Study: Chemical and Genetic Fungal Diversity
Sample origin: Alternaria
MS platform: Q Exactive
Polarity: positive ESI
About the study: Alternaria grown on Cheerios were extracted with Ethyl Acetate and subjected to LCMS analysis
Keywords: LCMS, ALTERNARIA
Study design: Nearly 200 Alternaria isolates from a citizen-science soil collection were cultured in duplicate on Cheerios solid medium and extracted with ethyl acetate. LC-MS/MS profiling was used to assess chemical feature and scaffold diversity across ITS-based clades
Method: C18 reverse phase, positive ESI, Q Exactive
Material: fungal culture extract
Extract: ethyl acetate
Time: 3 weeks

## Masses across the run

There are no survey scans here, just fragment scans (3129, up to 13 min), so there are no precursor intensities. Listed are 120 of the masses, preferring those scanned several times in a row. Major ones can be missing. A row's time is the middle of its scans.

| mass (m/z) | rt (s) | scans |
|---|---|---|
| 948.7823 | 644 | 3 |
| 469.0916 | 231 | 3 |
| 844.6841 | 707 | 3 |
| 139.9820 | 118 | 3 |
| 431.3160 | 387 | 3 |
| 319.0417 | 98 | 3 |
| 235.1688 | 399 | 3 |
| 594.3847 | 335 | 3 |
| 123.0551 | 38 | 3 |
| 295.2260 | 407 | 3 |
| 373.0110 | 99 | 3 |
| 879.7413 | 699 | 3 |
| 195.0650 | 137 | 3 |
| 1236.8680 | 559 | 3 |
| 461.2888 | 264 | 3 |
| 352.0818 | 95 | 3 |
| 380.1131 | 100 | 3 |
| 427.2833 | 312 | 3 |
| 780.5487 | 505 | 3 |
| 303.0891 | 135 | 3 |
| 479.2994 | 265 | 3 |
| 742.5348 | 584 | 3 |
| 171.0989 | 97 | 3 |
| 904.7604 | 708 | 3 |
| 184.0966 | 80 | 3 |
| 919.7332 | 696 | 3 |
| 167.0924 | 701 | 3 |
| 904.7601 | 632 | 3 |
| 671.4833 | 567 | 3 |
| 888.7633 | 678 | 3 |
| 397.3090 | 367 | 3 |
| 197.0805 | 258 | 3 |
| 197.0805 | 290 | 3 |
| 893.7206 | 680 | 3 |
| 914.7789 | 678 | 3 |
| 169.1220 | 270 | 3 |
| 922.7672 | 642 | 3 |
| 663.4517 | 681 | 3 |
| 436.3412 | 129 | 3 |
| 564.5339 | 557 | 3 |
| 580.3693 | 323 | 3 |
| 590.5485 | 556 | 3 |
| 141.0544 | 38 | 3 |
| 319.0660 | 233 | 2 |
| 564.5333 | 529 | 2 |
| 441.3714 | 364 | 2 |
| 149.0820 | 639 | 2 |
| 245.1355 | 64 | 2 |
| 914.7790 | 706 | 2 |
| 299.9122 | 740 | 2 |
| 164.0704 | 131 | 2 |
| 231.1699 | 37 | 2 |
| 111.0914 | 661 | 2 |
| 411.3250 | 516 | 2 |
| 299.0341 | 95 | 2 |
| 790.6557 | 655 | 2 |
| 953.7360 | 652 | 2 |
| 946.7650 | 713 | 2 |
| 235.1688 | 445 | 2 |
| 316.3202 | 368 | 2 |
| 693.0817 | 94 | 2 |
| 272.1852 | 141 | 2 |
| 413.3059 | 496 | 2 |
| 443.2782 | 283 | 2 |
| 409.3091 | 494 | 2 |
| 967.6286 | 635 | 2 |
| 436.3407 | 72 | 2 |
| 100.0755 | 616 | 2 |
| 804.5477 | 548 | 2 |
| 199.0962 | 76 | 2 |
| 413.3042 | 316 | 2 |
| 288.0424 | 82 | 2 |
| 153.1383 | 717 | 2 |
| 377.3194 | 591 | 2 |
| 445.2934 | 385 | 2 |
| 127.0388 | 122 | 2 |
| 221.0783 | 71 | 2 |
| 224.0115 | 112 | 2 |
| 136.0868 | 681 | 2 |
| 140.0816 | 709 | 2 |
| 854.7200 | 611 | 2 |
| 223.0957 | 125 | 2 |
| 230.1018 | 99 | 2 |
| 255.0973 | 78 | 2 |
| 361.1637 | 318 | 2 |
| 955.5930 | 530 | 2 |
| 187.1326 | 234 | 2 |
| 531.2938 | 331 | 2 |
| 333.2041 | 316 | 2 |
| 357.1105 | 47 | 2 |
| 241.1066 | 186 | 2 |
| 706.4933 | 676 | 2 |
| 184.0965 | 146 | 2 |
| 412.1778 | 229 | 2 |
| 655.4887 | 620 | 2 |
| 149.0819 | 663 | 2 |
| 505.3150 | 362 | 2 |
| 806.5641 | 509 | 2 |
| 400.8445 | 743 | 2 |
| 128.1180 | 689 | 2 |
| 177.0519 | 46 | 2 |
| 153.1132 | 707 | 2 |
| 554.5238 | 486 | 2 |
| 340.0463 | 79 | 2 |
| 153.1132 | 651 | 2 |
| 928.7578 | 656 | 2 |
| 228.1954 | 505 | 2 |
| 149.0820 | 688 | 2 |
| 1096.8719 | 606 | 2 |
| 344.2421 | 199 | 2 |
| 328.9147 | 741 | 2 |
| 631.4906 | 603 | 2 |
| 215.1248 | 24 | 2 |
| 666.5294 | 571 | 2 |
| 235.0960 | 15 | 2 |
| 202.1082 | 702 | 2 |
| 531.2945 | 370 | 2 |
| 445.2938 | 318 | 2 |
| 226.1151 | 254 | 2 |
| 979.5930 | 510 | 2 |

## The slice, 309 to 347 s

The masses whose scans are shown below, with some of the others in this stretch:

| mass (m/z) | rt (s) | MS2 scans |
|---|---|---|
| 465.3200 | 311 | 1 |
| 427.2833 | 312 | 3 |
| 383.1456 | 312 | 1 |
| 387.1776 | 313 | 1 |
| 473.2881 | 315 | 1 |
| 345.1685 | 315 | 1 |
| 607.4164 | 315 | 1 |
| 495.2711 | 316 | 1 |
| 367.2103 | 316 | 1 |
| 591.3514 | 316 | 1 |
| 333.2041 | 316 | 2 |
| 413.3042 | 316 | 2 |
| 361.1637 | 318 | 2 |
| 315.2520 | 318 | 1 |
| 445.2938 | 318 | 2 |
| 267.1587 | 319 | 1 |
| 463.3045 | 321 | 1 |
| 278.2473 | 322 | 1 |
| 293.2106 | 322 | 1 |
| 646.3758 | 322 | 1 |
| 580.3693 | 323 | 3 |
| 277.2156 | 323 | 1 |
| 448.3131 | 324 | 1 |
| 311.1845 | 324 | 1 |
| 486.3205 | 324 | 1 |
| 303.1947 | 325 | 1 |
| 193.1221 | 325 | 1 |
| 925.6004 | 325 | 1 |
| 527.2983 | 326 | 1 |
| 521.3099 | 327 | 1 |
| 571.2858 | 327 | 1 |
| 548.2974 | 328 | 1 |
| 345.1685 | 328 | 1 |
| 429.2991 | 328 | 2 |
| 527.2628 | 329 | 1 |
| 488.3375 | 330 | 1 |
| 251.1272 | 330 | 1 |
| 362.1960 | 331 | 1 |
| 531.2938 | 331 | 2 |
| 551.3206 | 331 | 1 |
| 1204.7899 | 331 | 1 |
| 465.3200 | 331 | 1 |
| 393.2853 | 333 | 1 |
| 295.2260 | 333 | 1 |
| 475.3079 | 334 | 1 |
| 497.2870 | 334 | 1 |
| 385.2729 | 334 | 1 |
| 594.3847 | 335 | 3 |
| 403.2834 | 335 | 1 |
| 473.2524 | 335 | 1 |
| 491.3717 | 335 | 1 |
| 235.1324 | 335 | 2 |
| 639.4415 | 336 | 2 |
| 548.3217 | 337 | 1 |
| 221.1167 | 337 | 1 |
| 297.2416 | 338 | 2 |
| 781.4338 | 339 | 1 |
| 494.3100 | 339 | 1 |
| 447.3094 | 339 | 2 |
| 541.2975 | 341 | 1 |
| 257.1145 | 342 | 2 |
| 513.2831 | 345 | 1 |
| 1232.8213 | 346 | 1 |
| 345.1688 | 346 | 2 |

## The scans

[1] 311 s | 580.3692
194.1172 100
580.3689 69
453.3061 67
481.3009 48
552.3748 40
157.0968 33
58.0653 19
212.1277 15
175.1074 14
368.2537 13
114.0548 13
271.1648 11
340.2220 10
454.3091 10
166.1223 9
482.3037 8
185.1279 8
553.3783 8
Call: Putatively 3-L-Valinedestruxin B (C29H49N5O7, [M+H]+): CCC(C)C1NC(=O)C2CCCN2C(=O)C(CC(C)C)OC(=O)CCNC(=O)C(C)N(C)C(=O)C(C(C)C)NC1=O No standard was run, so an isomer is possible.
Peaks: 58.0653 = C3H8N+ | 114.0548 = C5H8NO2+ | 157.0968 = C7H13N2O2+ | 175.1074 = C7H15N2O3+ | 185.1279 = C9H17N2O2+ | 194.1172 = C11H16NO2+ | 212.1277 = C11H18NO3+ | 271.1648 = C13H23N2O4+ | 340.2220 = C17H30N3O4+ | 368.2537 = C19H34N3O4+ | 453.3061 = C23H41N4O5+ | 481.3009 = C24H41N4O6+ (C5H9NO lost) | 552.3748 = C28H50N5O6+ (CO lost) | 580.3689 = precursor

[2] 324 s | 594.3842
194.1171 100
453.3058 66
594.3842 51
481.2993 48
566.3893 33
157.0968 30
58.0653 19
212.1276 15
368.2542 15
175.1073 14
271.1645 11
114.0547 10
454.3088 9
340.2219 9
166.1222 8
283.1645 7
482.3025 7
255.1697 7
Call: Ion C30H52N5O7+, likely [M+H]+ of C30H51N5O7; structure open. Class: Peptidomimetics.
Peaks: 58.0653 = C3H8N+ | 114.0547 = C5H8NO2+ | 157.0968 = C7H13N2O2+ | 166.1222 = C10H16NO+ | 175.1073 = C7H15N2O3+ | 194.1171 = C11H16NO2+ | 212.1276 = C11H18NO3+ | 255.1697 = C13H23N2O3+ | 271.1645 = C13H23N2O4+ | 283.1645 = C14H23N2O4+ | 340.2219 = C17H30N3O4+ | 368.2542 = C19H34N3O4+ | 453.3058 = C23H41N4O5+ | 481.2993 = C24H41N4O6+ | 566.3893 = C29H52N5O6+ (CO lost) | 594.3842 = precursor
Chance of each structure for C30H51N5O7 [M+H]+: Destruxin B, CCC(C)C1N=C(O)C2CCCN2C(=O)C(CC(C)C)OC(=O)CCN=C(O)C(C)N(C)C(=O)C(C(C)C)N(C)C1=O (0.11) | Bursaphelocide-B, CCC(C)C1N=C(O)C2CCCN2C(=O)C(C(C)CC)OC(=O)CCN=C(O)C(C)N(C)C(=O)C(C(C)C)N(C)C1=O (0.04) | not listed (0.85)

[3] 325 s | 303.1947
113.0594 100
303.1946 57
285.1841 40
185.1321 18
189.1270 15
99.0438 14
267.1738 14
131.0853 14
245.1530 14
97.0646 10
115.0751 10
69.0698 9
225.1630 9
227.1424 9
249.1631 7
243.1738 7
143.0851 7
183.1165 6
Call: Level 3: related to the [M+H]+ ion of 4-Androstene-3,17-dione, CC12CCC3C(CCC4=CC(=O)CCC43C)C1CCC2=O, with +O (+15.9949 Da). Ion C19H27O3+, neutral C19H26O3. The link is tentative.
Peaks: 69.0698 = C5H9+ | 97.0646 = C6H9O+ | 99.0438 = C5H7O2+ | 113.0594 = C6H9O2+ | 131.0853 = C10H11+ | 143.0851 = C11H11+ | 183.1165 = C14H15+ | 185.1321 = C14H17+ | 189.1270 = C13H17O+ | 225.1630 = C17H21+ (C2H6O3 lost) | 227.1424 = C16H19O+ (C3H8O2 lost) | 243.1738 = C17H23O+ (C2H4O2 lost) | 245.1530 = C16H21O2+ (C3H6O lost) | 267.1738 = C19H23O+ (2 H2O lost) | 285.1841 = C19H25O2+ (H2O lost) | 303.1946 = precursor

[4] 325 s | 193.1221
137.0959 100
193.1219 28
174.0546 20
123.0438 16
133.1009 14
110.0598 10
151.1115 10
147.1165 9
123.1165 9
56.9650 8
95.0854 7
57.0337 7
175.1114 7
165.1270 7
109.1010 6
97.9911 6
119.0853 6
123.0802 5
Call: Best ion formula, uncertain: C12H17O2+. This scan alone may not settle the call.
Peaks: 57.0337 = C3H5O+ | 95.0854 = C7H11+ (C5H6O2 lost) | 109.1010 = C8H13+ (C4H4O2 lost) | 119.0853 = C9H11+ (C3H6O2 lost) | 123.0438 = C7H7O2+ (C5H10 lost) | 123.0802 = C8H11O+ (C4H6O lost) | 123.1165 = C9H15+ (C3H2O2 lost) | 133.1009 = C10H13+ (C2H4O2 lost) | 137.0959 = C9H13O+ (C3H4O lost) | 147.1165 = C11H15+ (CH2O2 lost) | 151.1115 = C10H15O+ (C2H2O lost) | 165.1270 = C11H17O+ (CO lost) | 175.1114 = C12H15O+ (H2O lost) | 193.1219 = precursor
Chance of each structure: Jasmonic acid, CCC=CCC1C(=O)CCC1CC(=O)O as [M+H-H2O]+ (0.08) | CC(=O)OC1CC2CC1C1CC=CC21 as [M+H]+ (0.04) | not listed (0.88)

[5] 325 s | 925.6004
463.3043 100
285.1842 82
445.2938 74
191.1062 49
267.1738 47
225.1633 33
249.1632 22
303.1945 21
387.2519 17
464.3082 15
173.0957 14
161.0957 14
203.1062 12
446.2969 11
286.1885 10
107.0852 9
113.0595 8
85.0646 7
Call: The ion is C54H85O12+. Class: Steroids and steroid derivatives.
Peaks: 85.0646 = C5H9O+ | 107.0852 = C8H11+ | 113.0595 = C6H9O2+ | 161.0957 = C11H13O+ | 173.0957 = C12H13O+ | 191.1062 = C12H15O2+ | 203.1062 = C13H15O2+ | 225.1633 = C17H21+ | 249.1632 = C19H21+ | 267.1738 = C19H23O+ | 285.1842 = C19H25O2+ | 303.1945 = C19H27O3+ | 387.2519 = C24H35O4+ | 445.2938 = C27H41O5+ | 463.3043 = C27H43O6+

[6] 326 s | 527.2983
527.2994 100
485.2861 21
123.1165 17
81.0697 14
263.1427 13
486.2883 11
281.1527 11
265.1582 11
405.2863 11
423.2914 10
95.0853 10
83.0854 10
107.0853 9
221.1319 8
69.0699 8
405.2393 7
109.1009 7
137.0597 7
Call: Best ion formula, uncertain: C29H44NaO7+. Another ion of the same compound would help confirm this.
Peaks: 69.0699 = C5H9+ | 81.0697 = C6H9+ | 83.0854 = C6H11+ | 95.0853 = C7H11+ | 107.0853 = C8H11+ | 109.1009 = C8H13+ | 123.1165 = C9H15+ | 137.0597 = C8H9O2+ | 221.1319 = C17H17+ | 263.1427 = C19H19O+ | 265.1582 = C19H21O+ | 281.1527 = C19H21O2+ | 405.2393 = C25H34NaO3+ | 485.2861 = C27H42NaO6+ (C2H2O lost) | 527.2994 = precursor

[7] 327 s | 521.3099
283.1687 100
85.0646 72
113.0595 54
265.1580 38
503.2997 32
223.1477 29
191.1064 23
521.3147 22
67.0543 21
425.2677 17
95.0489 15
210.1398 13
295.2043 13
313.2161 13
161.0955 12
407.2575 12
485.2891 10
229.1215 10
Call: The ion is C29H45O8+.
Peaks: 67.0543 = C5H7+ | 85.0646 = C5H9O+ | 95.0489 = C6H7O+ | 113.0595 = C6H9O2+ | 161.0955 = C11H13O+ | 191.1064 = C12H15O2+ | 210.1398 = C16H18+• | 223.1477 = C17H19+ | 229.1215 = C15H17O2+ | 265.1580 = C19H21O+ | 283.1687 = C19H23O2+ | 295.2043 = C21H27O+ | 313.2161 = C21H29O2+ | 407.2575 = C27H35O3+ | 425.2677 = C27H37O4+ | 485.2891 = C29H41O6+ (2 H2O lost) | 503.2997 = C29H43O7+ (H2O lost) | 521.3147 = precursor

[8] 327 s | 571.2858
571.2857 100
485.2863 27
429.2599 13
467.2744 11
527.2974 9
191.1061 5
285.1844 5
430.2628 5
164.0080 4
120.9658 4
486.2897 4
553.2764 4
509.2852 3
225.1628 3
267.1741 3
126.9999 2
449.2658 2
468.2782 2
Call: Ion C30H44NaO9+, likely [M+Na]+ of C30H44O9; structure open.
Peaks: 126.9999 = C3H4NaO4+ | 164.0080 = C6H5NaO4+• | 191.1061 = C12H15O2+ | 225.1628 = C17H21+ | 267.1741 = C19H23O+ | 285.1844 = C19H25O2+ | 429.2599 = C24H38NaO5+ | 449.2658 = C27H38NaO4+ | 467.2744 = C27H40NaO5+ | 485.2863 = C27H42NaO6+ (C3H2O3 lost) | 509.2852 = C29H42NaO6+ (CH2O3 lost) | 527.2974 = C29H44NaO7+ (CO2 lost) | 553.2764 = C30H42NaO8+ (H2O lost) | 571.2857 = precursor

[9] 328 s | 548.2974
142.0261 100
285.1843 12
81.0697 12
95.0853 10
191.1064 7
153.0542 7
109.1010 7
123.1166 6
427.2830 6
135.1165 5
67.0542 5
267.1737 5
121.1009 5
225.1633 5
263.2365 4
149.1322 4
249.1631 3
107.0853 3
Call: [M+H]+ of C26H46NO9P; best candidate, uncertain: AKML D, CC1CCCC=CCCCCCCCCC(O)C(O)C2OC2C(OP(=O)(O)OCCN)CC=CC(=O)O1.
Peaks: 67.0542 = C5H7+ | 81.0697 = C6H9+ | 95.0853 = C7H11+ | 109.1010 = C8H13+ | 123.1166 = C9H15+ | 135.1165 = C10H15+ | 142.0261 = C2H9NO4P+ | 149.1322 = C11H17+ | 153.0542 = C8H9O3+ | 191.1064 = C12H15O2+ | 225.1633 = C17H21+ | 263.2365 = C18H31O+ | 267.1737 = C19H23O+ | 285.1843 = C19H25O2+
Chance of each structure for C26H46NO9P [M+H]+: AKML D, CC1CCCC=CCCCCCCCCC(O)C(O)C2OC2C(OP(=O)(O)OCCN)CC=CC(=O)O1 (0.65) | not listed (0.35)

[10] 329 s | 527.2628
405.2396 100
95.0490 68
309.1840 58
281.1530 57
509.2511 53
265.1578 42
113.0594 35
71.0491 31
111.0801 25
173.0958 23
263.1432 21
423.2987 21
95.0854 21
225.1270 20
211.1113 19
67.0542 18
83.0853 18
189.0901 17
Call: The ion is C30H39O8+.
Peaks: 67.0542 = C5H7+ | 71.0491 = C4H7O+ | 83.0853 = C6H11+ | 95.0490 = C6H7O+ | 95.0854 = C7H11+ | 111.0801 = C7H11O+ | 113.0594 = C6H9O2+ | 173.0958 = C12H13O+ | 189.0901 = C12H13O2+ | 211.1113 = C15H15O+ | 225.1270 = C16H17O+ | 263.1432 = C19H19O+ | 265.1578 = C19H21O+ | 281.1530 = C19H21O2+ | 309.1840 = C21H25O2+ | 509.2511 = C30H37O7+ (H2O lost)

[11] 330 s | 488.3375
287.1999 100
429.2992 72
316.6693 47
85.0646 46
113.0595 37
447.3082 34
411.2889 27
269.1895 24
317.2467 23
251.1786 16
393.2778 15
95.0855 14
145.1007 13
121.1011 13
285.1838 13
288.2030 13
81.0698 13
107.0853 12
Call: Best ion formula, uncertain: C29H46NO5+. Another ion of the same compound would help confirm this.
Peaks: 81.0698 = C6H9+ | 85.0646 = C5H9O+ | 95.0855 = C7H11+ | 107.0853 = C8H11+ | 113.0595 = C6H9O2+ | 145.1007 = C11H13+ | 251.1786 = C19H23+ | 269.1895 = C19H25O+ | 285.1838 = C19H25O2+ | 287.1999 = C19H27O2+ | 317.2467 = C21H33O2+ | 393.2778 = C27H37O2+ | 411.2889 = C27H39O3+ (C2H7NO2 lost) | 429.2992 = C27H41O4+ (C2H5NO lost) | 447.3082 = C27H43O5+ (C2H3N lost)

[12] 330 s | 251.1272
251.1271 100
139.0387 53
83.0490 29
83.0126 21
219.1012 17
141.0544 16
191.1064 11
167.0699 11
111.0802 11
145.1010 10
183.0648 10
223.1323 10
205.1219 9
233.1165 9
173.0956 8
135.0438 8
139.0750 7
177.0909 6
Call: Ion C14H19O4+, likely [M+H]+ of C14H18O4; structure open. Class: Pyrans.
Peaks: 83.0126 = C4H3O2+ | 83.0490 = C5H7O+ | 111.0802 = C7H11O+ | 135.0438 = C8H7O2+ | 139.0387 = C7H7O3+ | 139.0750 = C8H11O2+ | 141.0544 = C7H9O3+ | 145.1010 = C11H13+ | 167.0699 = C9H11O3+ (C5H8O lost) | 173.0956 = C12H13O+ (C2H6O3 lost) | 177.0909 = C11H13O2+ (C3H6O2 lost) | 183.0648 = C9H11O4+ (C5H8 lost) | 191.1064 = C12H15O2+ (C2H4O2 lost) | 205.1219 = C13H17O2+ (CH2O2 lost) | 219.1012 = C13H15O3+ (CH4O lost) | 223.1323 = C13H19O3+ (CO lost) | 233.1165 = C14H17O3+ (H2O lost) | 251.1271 = precursor
Chance of each structure: CC=C(C)C1OC1(C)c1cc(OC)c(C)c(=O)o1 as [M+H]+ (in silico) (0.09) | COc1cc(C(C)(O)C=C(C)C(C)O)oc(=O)c1C as [M+H-H2O]+ (0.03) | not listed (0.88)

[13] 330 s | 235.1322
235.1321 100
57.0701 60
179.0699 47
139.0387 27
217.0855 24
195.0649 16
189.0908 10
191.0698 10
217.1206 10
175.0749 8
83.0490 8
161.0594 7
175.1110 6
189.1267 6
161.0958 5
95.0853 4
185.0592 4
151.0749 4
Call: The ion is C14H19O3+.
Peaks: 57.0701 = C4H9+ | 83.0490 = C5H7O+ | 95.0853 = C7H11+ | 139.0387 = C7H7O3+ (C7H12 lost) | 151.0749 = C9H11O2+ (C5H8O lost) | 161.0594 = C10H9O2+ (C4H10O lost) | 161.0958 = C11H13O+ (C3H6O2 lost) | 175.0749 = C11H11O2+ (C3H8O lost) | 175.1110 = C12H15O+ (C2H4O2 lost) | 179.0699 = C10H11O3+ (C4H8 lost) | 189.0908 = C12H13O2+ (C2H6O lost) | 189.1267 = C13H17O+ (CH2O2 lost) | 191.0698 = C11H11O3+ (C3H8 lost) | 235.1321 = precursor

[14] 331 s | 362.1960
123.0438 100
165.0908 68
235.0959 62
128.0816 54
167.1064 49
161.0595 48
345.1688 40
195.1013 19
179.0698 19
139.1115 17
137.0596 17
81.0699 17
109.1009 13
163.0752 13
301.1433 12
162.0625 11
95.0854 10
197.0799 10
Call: Ion C20H28NO5+, likely [M+NH4]+ of C20H24O5; structure open.
Peaks: 81.0699 = C6H9+ | 95.0854 = C7H11+ | 109.1009 = C8H13+ | 123.0438 = C7H7O2+ | 137.0596 = C8H9O2+ | 139.1115 = C9H15O+ | 161.0595 = C10H9O2+ | 163.0752 = C10H11O2+ | 165.0908 = C10H13O2+ | 167.1064 = C10H15O2+ | 179.0698 = C10H11O3+ | 195.1013 = C11H15O3+ | 197.0799 = C10H13O4+ | 235.0959 = C13H15O4+ | 301.1433 = C18H21O4+ (C2H7NO lost) | 345.1688 = C20H25O5+ (NH3 lost)

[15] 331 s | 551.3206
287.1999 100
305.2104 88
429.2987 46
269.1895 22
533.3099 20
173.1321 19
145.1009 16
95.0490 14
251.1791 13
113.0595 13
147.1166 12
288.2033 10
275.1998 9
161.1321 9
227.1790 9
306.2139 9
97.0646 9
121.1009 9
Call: Best ion formula, uncertain: C30H47O9+.
Peaks: 95.0490 = C6H7O+ | 97.0646 = C6H9O+ | 113.0595 = C6H9O2+ | 145.1009 = C11H13+ | 147.1166 = C11H15+ | 161.1321 = C12H17+ | 173.1321 = C13H17+ | 227.1790 = C17H23+ | 251.1791 = C19H23+ | 269.1895 = C19H25O+ | 275.1998 = C18H27O2+ | 287.1999 = C19H27O2+ | 305.2104 = C19H29O3+ | 429.2987 = C27H41O4+ | 533.3099 = C30H45O8+ (H2O lost)

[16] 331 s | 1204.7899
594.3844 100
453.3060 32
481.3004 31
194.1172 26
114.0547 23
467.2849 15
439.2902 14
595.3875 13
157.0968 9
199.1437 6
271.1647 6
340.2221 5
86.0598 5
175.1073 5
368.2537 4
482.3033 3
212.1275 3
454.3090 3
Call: Appears at about the same time as scan 2, and together they fit one molecule, C30H51N5O7, as [M+H]+ there and [2M+NH4]+ here. So this ion is probably C60H106N11O14+.
Peaks: 86.0598 = C4H8NO+ | 114.0547 = C5H8NO2+ | 157.0968 = C7H13N2O2+ | 175.1073 = C7H15N2O3+ | 194.1172 = C11H16NO2+ | 199.1437 = C10H19N2O2+ | 271.1647 = C13H23N2O4+ | 340.2221 = C17H30N3O4+

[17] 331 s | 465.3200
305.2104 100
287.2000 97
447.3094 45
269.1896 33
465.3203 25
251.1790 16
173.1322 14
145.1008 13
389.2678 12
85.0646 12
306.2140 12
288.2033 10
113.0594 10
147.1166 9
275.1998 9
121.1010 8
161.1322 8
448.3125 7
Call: The ion is C27H45O6+. Class: Steroids and steroid derivatives.
Peaks: 85.0646 = C5H9O+ | 113.0594 = C6H9O2+ | 145.1008 = C11H13+ | 147.1166 = C11H15+ | 161.1322 = C12H17+ | 173.1322 = C13H17+ | 251.1790 = C19H23+ | 275.1998 = C18H27O2+ | 287.2000 = C19H27O2+ | 305.2104 = C19H29O3+ | 389.2678 = C24H37O4+ (C3H8O2 lost) | 447.3094 = C27H43O5+ (H2O lost) | 465.3203 = precursor

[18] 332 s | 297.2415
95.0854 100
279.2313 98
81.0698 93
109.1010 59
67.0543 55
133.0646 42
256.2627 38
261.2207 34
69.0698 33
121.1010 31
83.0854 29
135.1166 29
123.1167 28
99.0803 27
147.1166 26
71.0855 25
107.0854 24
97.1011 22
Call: A weak lead: FA 18:1;O2, C18H34O4, [M+H-H2O]+.
Peaks: 67.0543 = C5H7+ | 69.0698 = C5H9+ | 71.0855 = C5H11+ | 81.0698 = C6H9+ | 83.0854 = C6H11+ | 95.0854 = C7H11+ | 97.1011 = C7H13+ | 99.0803 = C6H11O+ | 107.0854 = C8H11+ | 109.1010 = C8H13+ | 123.1167 = C9H15+ | 133.0646 = C9H9O+ | 135.1166 = C10H15+ | 147.1166 = C11H15+ | 261.2207 = C18H29O+ (2 H2O lost) | 279.2313 = C18H31O2+ (H2O lost)

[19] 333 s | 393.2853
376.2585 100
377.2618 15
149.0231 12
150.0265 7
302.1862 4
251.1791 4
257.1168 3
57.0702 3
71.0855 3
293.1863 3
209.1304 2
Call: Best ion formula, uncertain: C21H37N4O3+.
Peaks: 149.0231 = C8H5O3+ | 251.1791 = C19H23+ | 376.2585 = C21H34N3O3+ (NH3 lost)
Chance of each structure for C21H33N3O3 [M+NH4]+: CC(C)(C)C(=O)Nc1cc(NC(=O)C(C)(C)C)cc(NC(=O)C(C)(C)C)c1 (0.25) | not listed (0.75)

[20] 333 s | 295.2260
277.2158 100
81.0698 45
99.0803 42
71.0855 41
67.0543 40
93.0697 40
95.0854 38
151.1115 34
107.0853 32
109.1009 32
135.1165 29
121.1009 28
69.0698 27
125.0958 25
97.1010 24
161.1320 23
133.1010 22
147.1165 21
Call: A weak lead: FA 18:3;O, C18H30O3, [M+H]+.
Peaks: 67.0543 = C5H7+ | 69.0698 = C5H9+ | 71.0855 = C5H11+ | 81.0698 = C6H9+ | 93.0697 = C7H9+ | 95.0854 = C7H11+ | 97.1010 = C7H13+ | 99.0803 = C6H11O+ | 107.0853 = C8H11+ | 109.1009 = C8H13+ | 125.0958 = C8H13O+ | 133.1010 = C10H13+ | 135.1165 = C10H15+ | 147.1165 = C11H15+ | 151.1115 = C10H15O+ | 161.1320 = C12H17+ | 277.2158 = C18H29O2+ (H2O lost)

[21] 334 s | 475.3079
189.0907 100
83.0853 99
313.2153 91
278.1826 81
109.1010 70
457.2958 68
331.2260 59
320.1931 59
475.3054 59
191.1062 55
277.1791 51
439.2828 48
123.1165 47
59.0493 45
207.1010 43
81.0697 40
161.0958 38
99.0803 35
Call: By mass alone: 123.1165 C9H15+, 109.1010 C8H13+, 99.0803 C6H11O+, 83.0853 C6H11+, 81.0697 C6H9+, 59.0493 C3H7O+. Formula candidates: C28H44ClN2O2+, score 0.18.

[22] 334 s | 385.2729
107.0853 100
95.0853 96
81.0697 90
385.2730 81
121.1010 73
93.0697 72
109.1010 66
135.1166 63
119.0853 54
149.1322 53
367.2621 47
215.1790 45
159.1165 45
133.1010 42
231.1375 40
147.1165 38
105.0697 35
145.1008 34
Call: The ion is C25H37O3+. Class: Prenol lipids.
Peaks: 81.0697 = C6H9+ | 93.0697 = C7H9+ | 95.0853 = C7H11+ | 105.0697 = C8H9+ | 107.0853 = C8H11+ | 109.1010 = C8H13+ | 119.0853 = C9H11+ | 133.1010 = C10H13+ | 135.1166 = C10H15+ | 145.1008 = C11H13+ | 147.1165 = C11H15+ | 149.1322 = C11H17+ | 159.1165 = C12H15+ | 215.1790 = C16H23+ | 231.1375 = C15H19O2+ | 367.2621 = C25H35O2+ (H2O lost) | 385.2730 = precursor

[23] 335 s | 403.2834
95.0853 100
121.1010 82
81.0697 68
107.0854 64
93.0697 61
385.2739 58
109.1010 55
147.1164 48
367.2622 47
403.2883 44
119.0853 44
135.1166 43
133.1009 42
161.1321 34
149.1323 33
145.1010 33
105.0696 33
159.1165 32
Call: [M+H]+ of C25H38O4; best candidate, uncertain: terpestacin, CC1=CCC2(C)C(=O)C(O)=C(C(C)CO)C2CC=C(C)C(O)CCC(C)=CCC1.
Peaks: 81.0697 = C6H9+ | 93.0697 = C7H9+ | 95.0853 = C7H11+ | 105.0696 = C8H9+ | 107.0854 = C8H11+ | 109.1010 = C8H13+ | 119.0853 = C9H11+ | 133.1009 = C10H13+ | 135.1166 = C10H15+ | 145.1010 = C11H13+ | 147.1164 = C11H15+ | 149.1323 = C11H17+ | 159.1165 = C12H15+ | 161.1321 = C12H17+ | 367.2622 = C25H35O2+ (2 H2O lost) | 385.2739 = C25H37O3+ (H2O lost) | 403.2883 = precursor
Chance of each structure for C25H38O4 [M+H]+: terpestacin, CC1=CCC2(C)C(=O)C(O)=C(C(C)CO)C2CC=C(C)C(O)CCC(C)=CCC1 (0.51) | not listed (0.49)

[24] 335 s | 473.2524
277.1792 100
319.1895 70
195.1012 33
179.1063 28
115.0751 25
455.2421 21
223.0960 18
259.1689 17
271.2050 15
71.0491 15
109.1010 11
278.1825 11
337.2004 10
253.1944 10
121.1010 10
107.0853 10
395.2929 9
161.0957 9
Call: The ion is C27H37O7+.
Peaks: 71.0491 = C4H7O+ | 107.0853 = C8H11+ | 109.1010 = C8H13+ | 115.0751 = C6H11O2+ | 161.0957 = C11H13O+ | 179.1063 = C11H15O2+ | 195.1012 = C11H15O3+ | 223.0960 = C12H15O4+ | 253.1944 = C19H25+ | 259.1689 = C17H23O2+ | 271.2050 = C19H27O+ | 277.1792 = C17H25O3+ | 319.1895 = C19H27O4+ | 337.2004 = C19H29O5+ | 455.2421 = C27H35O6+ (H2O lost)

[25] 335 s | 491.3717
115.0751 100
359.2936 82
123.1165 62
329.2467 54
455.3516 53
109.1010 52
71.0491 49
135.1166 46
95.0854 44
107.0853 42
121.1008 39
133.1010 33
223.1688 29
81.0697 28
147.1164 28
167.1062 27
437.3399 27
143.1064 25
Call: The ion is C30H51O5+.
Peaks: 71.0491 = C4H7O+ | 81.0697 = C6H9+ | 95.0854 = C7H11+ | 107.0853 = C8H11+ | 109.1010 = C8H13+ | 115.0751 = C6H11O2+ | 123.1165 = C9H15+ | 133.1010 = C10H13+ | 135.1166 = C10H15+ | 143.1064 = C8H15O2+ | 147.1164 = C11H15+ | 167.1062 = C10H15O2+ | 223.1688 = C14H23O2+ | 329.2467 = C22H33O2+ | 359.2936 = C24H39O2+ | 437.3399 = C30H45O2+ (3 H2O lost) | 455.3516 = C30H47O3+ (2 H2O lost)

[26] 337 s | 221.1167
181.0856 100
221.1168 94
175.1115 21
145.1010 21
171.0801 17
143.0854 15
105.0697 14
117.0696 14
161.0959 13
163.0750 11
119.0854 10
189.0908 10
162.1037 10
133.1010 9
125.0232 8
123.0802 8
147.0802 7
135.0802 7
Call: The ion is C13H17O3+.
Peaks: 105.0697 = C8H9+ | 117.0696 = C9H9+ | 119.0854 = C9H11+ | 123.0802 = C8H11O+ (C5H6O2 lost) | 125.0232 = C6H5O3+ (C7H12 lost) | 133.1010 = C10H13+ (C3H4O3 lost) | 135.0802 = C9H11O+ (C4H6O2 lost) | 143.0854 = C11H11+ (C2H6O3 lost) | 145.1010 = C11H13+ (C2H4O3 lost) | 147.0802 = C10H11O+ (C3H6O2 lost) | 161.0959 = C11H13O+ (C2H4O2 lost) | 163.0750 = C10H11O2+ (C3H6O lost) | 171.0801 = C12H11O+ | 175.1115 = C12H15O+ (CH2O2 lost) | 181.0856 = C10H13O3+ (C3H4 lost) | 189.0908 = C12H13O2+ (CH4O lost) | 221.1168 = precursor

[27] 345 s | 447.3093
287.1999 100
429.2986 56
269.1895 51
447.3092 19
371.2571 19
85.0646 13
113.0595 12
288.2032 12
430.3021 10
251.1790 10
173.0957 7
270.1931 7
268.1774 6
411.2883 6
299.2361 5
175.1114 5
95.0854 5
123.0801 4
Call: The ion is C27H43O5+. Class: Steroids and steroid derivatives.
Peaks: 85.0646 = C5H9O+ | 95.0854 = C7H11+ | 113.0595 = C6H9O2+ | 123.0801 = C8H11O+ | 173.0957 = C12H13O+ | 175.1114 = C12H15O+ | 269.1895 = C19H25O+ | 287.1999 = C19H27O2+ | 299.2361 = C21H31O+ | 371.2571 = C24H35O3+ (C3H8O2 lost) | 411.2883 = C27H39O3+ (2 H2O lost) | 429.2986 = C27H41O4+ (H2O lost) | 447.3092 = precursor

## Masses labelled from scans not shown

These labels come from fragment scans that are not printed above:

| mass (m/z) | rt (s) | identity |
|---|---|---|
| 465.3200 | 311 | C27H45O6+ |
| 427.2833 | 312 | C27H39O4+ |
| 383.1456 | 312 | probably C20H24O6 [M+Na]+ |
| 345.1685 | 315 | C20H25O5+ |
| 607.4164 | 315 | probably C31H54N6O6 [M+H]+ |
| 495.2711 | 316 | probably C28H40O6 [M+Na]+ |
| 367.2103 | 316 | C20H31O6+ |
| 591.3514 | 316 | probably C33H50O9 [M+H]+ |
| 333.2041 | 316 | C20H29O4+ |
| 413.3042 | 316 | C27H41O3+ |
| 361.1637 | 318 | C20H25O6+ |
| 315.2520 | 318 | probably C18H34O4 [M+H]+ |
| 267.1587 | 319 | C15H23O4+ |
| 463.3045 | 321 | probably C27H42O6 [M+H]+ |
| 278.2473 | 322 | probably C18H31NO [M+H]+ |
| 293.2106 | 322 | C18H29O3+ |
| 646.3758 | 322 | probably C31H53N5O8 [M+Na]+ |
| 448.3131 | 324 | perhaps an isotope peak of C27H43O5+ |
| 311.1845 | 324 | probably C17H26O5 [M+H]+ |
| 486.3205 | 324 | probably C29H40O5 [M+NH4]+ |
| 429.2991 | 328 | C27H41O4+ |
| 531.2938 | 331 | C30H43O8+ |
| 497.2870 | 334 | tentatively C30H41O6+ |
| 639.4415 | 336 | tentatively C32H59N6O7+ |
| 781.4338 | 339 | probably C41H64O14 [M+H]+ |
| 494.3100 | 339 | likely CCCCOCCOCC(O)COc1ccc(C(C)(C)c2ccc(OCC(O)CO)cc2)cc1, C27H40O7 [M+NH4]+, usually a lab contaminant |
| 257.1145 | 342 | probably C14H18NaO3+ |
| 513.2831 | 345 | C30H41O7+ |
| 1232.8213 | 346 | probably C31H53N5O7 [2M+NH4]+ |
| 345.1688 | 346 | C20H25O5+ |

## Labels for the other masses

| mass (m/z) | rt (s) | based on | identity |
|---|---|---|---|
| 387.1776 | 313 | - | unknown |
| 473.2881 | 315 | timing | probably [M+H]+ of the molecule that gives 495.2711 (C28H40O6) |
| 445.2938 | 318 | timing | probably [M+H-H2O]+ of the molecule that gives 463.3045 (C27H42O6) |
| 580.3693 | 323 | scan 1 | putatively 3-L-Valinedestruxin B or an isomer, C29H49N5O7 [M+H]+ |
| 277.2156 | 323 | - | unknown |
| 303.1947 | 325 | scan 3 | probably C19H26O3 [M+H]+ |
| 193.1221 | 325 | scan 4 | tentatively C12H17O2+ |
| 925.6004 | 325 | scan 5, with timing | probably [2M+H]+ of the molecule that gives 463.3045 (C27H42O6) |
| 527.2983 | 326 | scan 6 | tentatively C29H44NaO7+ |
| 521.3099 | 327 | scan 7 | C29H45O8+ |
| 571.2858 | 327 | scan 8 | probably C30H44O9 [M+Na]+ |
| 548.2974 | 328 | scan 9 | tentatively AKML D, C26H46NO9P [M+H]+ |
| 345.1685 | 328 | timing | probably [M+H]+ of the molecule that gives 362.1960 (C20H24O5) |
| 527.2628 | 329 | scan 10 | C30H39O8+ |
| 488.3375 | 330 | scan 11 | tentatively C29H46NO5+ |
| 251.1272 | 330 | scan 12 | probably C14H18O4 [M+H]+ |
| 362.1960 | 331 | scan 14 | probably C20H24O5 [M+NH4]+ |
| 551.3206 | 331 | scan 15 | tentatively C30H47O9+ |
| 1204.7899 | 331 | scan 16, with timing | probably [2M+NH4]+ of the molecule that gives 594.3847 (C30H51N5O7) |
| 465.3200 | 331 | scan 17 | C27H45O6+ |
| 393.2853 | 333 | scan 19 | tentatively C21H37N4O3+ |
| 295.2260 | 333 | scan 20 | tentatively FA 18:3;O, C18H30O3 [M+H]+ |
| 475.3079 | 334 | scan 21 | unknown |
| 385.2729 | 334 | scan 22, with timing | probably [M+H-H2O]+ of the molecule that gives 403.2834 (tentatively terpestacin) |
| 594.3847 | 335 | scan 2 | probably C30H51N5O7 [M+H]+ |
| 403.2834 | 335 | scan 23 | tentatively terpestacin, C25H38O4 [M+H]+ |
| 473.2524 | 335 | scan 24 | C27H37O7+ |
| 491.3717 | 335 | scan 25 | C30H51O5+ |
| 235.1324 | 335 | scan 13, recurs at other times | C14H19O3+ (perhaps background, or a peak's tail) |
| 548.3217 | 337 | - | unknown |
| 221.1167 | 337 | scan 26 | C13H17O3+ |
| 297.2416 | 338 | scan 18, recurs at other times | tentatively FA 18:1;O2, C18H34O4 [M+H-H2O]+ (perhaps background, or a peak's tail) |
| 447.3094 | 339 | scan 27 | C27H43O5+ |
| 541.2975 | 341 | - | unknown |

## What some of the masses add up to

- At 316 s, 2 masses probably come from one molecule, C28H40O6: 495.2711 [M+Na]+ and 473.2881 [M+H]+.
- At 321 s, 3 masses probably come from one molecule, C27H42O6: 463.3045 [M+H]+, 445.2938 [M+H-H2O]+ and 925.6004 [2M+H]+.
- At 331 s, 2 masses probably come from one molecule, C20H24O5: 362.1960 [M+NH4]+ and 345.1685 [M+H]+.
- At 335 s, 2 masses probably come from one molecule, C30H51N5O7: 594.3847 [M+H]+ and 1204.7899 [2M+NH4]+.
- At 335 s, 2 masses probably come from one molecule, tentatively terpestacin (C25H38O4): 403.2834 [M+H]+ and 385.2729 [M+H-H2O]+.